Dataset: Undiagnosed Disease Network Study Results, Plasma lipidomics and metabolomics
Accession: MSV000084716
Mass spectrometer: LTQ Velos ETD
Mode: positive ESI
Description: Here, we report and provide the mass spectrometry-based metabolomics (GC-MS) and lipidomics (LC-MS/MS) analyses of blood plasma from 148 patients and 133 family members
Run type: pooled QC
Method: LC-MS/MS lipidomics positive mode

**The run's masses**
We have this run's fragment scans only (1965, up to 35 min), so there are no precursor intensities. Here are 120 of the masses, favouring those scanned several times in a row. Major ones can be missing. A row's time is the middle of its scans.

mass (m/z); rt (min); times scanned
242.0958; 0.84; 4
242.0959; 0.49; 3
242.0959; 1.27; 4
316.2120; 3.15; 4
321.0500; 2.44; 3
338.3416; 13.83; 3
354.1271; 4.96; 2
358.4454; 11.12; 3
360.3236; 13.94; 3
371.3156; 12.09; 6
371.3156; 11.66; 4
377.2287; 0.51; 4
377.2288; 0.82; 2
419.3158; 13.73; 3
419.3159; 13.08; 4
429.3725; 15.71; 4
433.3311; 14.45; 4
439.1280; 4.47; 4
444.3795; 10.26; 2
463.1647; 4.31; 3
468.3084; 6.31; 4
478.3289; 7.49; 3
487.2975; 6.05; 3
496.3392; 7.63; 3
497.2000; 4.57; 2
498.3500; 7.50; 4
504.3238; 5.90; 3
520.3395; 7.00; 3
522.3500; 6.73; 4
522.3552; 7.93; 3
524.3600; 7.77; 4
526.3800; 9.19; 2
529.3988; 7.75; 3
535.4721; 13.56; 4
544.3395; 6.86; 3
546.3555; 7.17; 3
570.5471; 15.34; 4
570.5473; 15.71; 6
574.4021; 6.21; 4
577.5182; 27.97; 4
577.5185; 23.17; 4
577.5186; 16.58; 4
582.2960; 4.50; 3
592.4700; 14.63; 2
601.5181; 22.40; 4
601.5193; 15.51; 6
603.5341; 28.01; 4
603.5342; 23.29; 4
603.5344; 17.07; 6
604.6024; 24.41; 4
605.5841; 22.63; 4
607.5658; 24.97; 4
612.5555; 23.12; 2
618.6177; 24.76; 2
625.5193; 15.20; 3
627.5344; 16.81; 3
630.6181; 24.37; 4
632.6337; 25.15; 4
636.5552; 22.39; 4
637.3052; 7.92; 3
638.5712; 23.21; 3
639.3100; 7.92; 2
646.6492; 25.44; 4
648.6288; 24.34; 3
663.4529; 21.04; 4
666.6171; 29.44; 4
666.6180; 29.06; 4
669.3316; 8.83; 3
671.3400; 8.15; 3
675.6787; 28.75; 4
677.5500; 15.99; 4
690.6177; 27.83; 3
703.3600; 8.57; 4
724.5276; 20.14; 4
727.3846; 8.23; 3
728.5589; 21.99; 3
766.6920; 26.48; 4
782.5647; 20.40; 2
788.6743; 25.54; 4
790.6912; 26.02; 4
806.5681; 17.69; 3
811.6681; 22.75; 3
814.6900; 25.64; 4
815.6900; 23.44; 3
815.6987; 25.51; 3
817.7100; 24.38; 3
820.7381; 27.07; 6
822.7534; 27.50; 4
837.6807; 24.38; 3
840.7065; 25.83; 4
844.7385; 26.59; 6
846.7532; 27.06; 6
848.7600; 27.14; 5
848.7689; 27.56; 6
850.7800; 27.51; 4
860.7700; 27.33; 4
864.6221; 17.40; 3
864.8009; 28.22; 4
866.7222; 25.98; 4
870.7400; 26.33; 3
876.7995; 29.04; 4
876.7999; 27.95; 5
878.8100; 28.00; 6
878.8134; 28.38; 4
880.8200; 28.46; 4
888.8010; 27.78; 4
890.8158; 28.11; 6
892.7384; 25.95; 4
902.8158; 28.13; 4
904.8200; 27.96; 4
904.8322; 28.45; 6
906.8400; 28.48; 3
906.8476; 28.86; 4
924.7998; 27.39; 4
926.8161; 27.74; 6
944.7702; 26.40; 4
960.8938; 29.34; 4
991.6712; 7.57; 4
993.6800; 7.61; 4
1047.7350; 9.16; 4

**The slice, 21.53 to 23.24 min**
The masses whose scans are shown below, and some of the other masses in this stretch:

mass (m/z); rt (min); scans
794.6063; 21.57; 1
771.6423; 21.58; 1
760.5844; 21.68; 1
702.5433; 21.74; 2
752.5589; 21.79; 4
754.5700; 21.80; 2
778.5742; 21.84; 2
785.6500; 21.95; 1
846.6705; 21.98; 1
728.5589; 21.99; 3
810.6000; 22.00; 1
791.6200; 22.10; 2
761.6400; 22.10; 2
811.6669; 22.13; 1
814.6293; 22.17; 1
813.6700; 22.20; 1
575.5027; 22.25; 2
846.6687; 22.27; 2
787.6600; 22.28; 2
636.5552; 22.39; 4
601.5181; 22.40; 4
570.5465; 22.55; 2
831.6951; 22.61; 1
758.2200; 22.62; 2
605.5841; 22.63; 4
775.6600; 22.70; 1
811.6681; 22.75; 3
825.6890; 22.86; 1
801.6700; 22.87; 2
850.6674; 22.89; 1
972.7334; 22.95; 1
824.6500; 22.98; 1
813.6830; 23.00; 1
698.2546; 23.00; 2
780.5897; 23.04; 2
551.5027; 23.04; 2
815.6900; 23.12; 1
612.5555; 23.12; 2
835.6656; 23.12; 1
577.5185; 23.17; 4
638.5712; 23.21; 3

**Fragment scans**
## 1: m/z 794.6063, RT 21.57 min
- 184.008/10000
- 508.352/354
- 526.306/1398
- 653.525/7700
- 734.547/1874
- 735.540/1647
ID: Ion formula probably C46H85NO7P+. Likely class: Glycerophospholipids. A better scan would help confirm this.
Peak formulas, by exact mass:
  526.306 C28H47O7P+•
  653.525 C39H74O5P+
  734.547 C43H77NO6P+ loss of C3H8O

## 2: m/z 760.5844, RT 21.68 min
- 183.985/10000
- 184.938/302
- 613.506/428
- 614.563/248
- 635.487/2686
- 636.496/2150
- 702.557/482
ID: Ion formula probably C42H83NO8P+. Some main peaks are unassigned, so the spectrum may be mixed.

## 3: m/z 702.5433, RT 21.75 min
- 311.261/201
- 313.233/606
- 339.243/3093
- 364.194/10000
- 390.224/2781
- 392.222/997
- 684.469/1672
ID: Ion formula probably C39H77NO7P+. A better scan would help confirm this.

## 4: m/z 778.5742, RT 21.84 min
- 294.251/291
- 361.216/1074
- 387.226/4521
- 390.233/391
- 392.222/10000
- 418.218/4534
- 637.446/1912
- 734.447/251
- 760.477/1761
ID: Ion formula C45H81NO7P+; adduct and structure open. Likely class: Glycerophospholipids. A better scan would help confirm this.
Peak formulas, by exact mass:
  361.216 C25H29O2+
  392.222 C25H30NO3+
  637.446 C36H64NO6P+•

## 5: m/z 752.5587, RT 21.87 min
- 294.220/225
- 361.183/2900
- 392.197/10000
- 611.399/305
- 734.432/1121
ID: Ion formula probably C43H79NO7P+. Another ion of the same compound would help confirm this.

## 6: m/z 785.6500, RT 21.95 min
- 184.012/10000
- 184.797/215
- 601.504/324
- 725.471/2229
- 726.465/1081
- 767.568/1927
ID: Ion formula probably C45H90N2O6P+. A better scan would help confirm this.

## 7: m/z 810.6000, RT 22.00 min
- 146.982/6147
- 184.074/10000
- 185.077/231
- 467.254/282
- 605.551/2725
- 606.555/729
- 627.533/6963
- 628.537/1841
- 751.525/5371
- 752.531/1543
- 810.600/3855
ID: Ion formula C44H86NNaO8P+; adduct and structure open. A better scan would help confirm this.
Peak formulas, by exact mass:
  146.982 C2H5NaO4P+
  605.551 C39H73O4+
  751.525 C41H77NaO8P+ loss of C3H9N
  810.600 C44H86NNaO8P+ precursor

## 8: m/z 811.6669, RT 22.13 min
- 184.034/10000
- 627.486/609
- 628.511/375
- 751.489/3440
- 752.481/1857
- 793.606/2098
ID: Ion formula probably C45H93N2NaO6P+. A better scan would help confirm this.

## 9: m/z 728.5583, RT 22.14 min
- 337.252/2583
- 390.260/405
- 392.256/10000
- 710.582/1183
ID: Ion formula probably C41H79NO7P+. A better scan would help confirm this.
Peak formulas, by exact mass:
  337.252 C24H33O+
  392.256 C19H39NO5P+

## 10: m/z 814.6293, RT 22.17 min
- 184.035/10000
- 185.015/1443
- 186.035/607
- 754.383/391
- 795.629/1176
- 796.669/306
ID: Ion formula probably C46H89NO8P+. A better scan would help confirm this.

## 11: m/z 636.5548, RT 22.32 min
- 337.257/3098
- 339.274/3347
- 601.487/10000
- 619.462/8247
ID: Ion formula probably C39H74NO5+. A better scan would help confirm this. Some main peaks are unassigned, so the spectrum may be mixed.

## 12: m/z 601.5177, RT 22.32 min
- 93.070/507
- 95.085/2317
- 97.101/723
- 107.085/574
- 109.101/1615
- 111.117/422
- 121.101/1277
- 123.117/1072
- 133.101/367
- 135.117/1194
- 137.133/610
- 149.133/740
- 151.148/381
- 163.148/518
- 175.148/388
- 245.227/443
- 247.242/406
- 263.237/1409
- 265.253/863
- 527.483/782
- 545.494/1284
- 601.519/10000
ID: Ion formula probably C39H69O4+.
Peak formulas, by exact mass:
  93.070 C7H9+
  95.085 C7H11+
  97.101 C7H13+
  107.085 C8H11+
  109.101 C8H13+
  111.117 C8H15+
  121.101 C9H13+
  123.117 C9H15+
  133.101 C10H13+
  135.117 C10H15+
  137.133 C10H17+
  149.133 C11H17+
  151.148 C11H19+
  163.148 C12H19+
  175.148 C13H19+
  245.227 C18H29+
  247.242 C18H31+
  263.237 C18H31O+
  265.253 C18H33O+
  527.483 C36H63O2+ loss of C3H6O2
  545.494 C36H65O3+ loss of C3H4O
  601.519 C39H69O4+ precursor

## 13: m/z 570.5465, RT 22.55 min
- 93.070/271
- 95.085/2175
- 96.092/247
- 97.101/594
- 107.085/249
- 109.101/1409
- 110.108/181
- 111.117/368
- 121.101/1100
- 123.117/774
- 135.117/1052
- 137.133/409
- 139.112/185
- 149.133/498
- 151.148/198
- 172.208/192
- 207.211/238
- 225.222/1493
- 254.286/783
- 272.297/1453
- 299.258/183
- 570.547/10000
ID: Ion formula probably C35H72NO4+. A better scan would help confirm this.
Peak formulas, by exact mass:
  93.070 C7H9+
  95.085 C7H11+
  97.101 C7H13+
  107.085 C8H11+
  109.101 C8H13+
  111.117 C8H15+
  121.101 C9H13+
  123.117 C9H15+
  135.117 C10H15+
  137.133 C10H17+
  139.112 C9H15O+
  149.133 C11H17+
  151.148 C11H19+
  207.211 C15H27+
  225.222 C15H29O+
  299.258 C18H35O3+
  570.547 C35H72NO4+ precursor

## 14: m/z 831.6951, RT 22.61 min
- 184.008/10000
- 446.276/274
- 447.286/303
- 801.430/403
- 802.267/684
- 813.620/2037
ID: Likely formula C47H95N2O7P ([M+H]+, ion C47H96N2O7P+). A better scan would help confirm this.

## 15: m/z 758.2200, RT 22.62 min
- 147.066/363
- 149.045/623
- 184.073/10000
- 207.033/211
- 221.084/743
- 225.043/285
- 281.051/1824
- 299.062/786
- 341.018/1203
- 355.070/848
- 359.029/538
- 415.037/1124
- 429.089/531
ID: Reads as siloxane background ion.

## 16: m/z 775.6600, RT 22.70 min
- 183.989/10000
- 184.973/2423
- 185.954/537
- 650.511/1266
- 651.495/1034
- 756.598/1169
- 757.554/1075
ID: Ion formula probably C44H90N2O6P+. What was isolated is the M+2 isotope of that ion.

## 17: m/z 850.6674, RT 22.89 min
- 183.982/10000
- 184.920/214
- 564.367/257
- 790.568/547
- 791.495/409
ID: Ion formula probably C50H93NO7P+. A better scan would help confirm this. Some main peaks are unassigned, so the spectrum may be mixed.

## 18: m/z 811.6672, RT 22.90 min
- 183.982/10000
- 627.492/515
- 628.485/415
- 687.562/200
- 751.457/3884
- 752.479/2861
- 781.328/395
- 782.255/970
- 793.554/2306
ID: Ion formula probably C47H92N2O6P+. A better scan would help confirm this. Some main peaks are unassigned, so the spectrum may be mixed.

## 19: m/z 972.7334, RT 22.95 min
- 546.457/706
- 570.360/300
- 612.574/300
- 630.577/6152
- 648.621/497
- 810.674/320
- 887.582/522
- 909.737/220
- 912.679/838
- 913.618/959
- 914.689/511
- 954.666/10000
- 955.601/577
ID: Ion formula probably C54H102NO13+. A better scan would help confirm this.

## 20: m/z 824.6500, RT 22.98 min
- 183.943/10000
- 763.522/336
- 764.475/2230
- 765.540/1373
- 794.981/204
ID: Ion formula probably C48H91NO7P+. A better scan would help confirm this. Some main peaks are unassigned, so the spectrum may be mixed.

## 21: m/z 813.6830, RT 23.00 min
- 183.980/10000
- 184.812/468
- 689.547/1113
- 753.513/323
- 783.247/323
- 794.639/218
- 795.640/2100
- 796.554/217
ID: Lipid SM 42:2;O2 (C47H93N2O6P, [M+H]+); chains and positions are not fixed. A better scan would help confirm this.

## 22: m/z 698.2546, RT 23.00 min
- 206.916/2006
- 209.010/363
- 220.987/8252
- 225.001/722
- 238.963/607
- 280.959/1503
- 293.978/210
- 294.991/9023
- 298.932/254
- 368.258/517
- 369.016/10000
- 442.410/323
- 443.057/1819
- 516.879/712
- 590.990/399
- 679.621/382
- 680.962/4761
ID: Reads as siloxane background ion. A better scan would help confirm this.

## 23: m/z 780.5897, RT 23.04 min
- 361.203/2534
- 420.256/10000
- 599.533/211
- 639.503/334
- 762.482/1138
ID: Ion formula C45H83NO7P+; adduct and structure open. Likely class: Glycerophospholipids. A better scan would help confirm this.
Peak formulas, by exact mass:
  361.203 C24H27NO2+•

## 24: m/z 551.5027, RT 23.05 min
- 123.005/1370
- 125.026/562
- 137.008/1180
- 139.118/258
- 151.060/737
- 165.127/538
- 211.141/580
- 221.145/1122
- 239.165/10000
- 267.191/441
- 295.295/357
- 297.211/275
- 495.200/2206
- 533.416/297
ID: Ion formula C35H67O4+; adduct and structure open. A better scan would help confirm this.

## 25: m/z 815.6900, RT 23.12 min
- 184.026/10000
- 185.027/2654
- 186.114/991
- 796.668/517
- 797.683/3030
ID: Ion formula probably C47H94N2O6P+. What was isolated is the M+2 isotope of that ion.

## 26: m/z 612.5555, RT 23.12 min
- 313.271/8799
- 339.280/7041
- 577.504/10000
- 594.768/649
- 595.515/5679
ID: Ion formula C37H74NO5+; adduct and structure open.

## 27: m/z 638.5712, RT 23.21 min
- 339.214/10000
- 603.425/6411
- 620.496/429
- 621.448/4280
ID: Ion formula C39H76NO5+; adduct and structure open. A better scan would help confirm this. Some main peaks are unassigned, so the spectrum may be mixed.

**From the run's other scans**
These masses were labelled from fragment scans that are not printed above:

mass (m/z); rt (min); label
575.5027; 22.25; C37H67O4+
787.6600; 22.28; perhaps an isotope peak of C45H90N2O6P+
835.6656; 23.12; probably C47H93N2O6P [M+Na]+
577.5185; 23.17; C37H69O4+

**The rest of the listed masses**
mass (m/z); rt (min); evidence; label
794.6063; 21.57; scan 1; tentatively C46H85NO7P+
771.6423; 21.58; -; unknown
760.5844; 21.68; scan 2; tentatively C42H83NO8P+ (the spectrum may be mixed)
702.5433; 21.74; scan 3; tentatively C39H77NO7P+
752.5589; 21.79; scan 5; tentatively C43H79NO7P+
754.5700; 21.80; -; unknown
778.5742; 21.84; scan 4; probably C45H81NO7P+
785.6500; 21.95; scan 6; tentatively C45H90N2O6P+
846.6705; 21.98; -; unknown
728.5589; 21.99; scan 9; tentatively C41H79NO7P+
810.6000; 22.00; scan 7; probably C44H86NNaO8P+
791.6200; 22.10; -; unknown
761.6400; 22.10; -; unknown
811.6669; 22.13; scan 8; tentatively C45H93N2NaO6P+
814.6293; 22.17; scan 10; tentatively C46H89NO8P+
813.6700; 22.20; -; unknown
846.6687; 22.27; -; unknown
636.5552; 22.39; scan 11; tentatively C39H74NO5+ (the spectrum may be mixed)
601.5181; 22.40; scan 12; tentatively C39H69O4+
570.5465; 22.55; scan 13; tentatively C35H72NO4+
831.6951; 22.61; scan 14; probably C47H95N2O7P [M+H]+
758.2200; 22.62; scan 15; probably a siloxane background ion
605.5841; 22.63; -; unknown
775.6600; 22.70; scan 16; perhaps an isotope peak of C44H90N2O6P+
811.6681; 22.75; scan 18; tentatively C47H92N2O6P+ (the spectrum may be mixed)
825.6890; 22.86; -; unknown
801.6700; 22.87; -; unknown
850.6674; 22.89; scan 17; tentatively C50H93NO7P+ (the spectrum may be mixed)
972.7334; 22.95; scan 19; tentatively C54H102NO13+
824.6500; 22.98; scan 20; tentatively C48H91NO7P+ (the spectrum may be mixed)
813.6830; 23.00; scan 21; likely SM 42:2;O2, C47H93N2O6P [M+H]+
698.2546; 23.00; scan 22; probably a siloxane background ion
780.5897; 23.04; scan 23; probably C45H83NO7P+
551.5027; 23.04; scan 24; probably C35H67O4+
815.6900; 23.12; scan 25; perhaps an isotope peak of C47H94N2O6P+
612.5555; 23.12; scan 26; probably C37H74NO5+
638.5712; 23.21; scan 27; probably C39H76NO5+ (the spectrum may be mixed)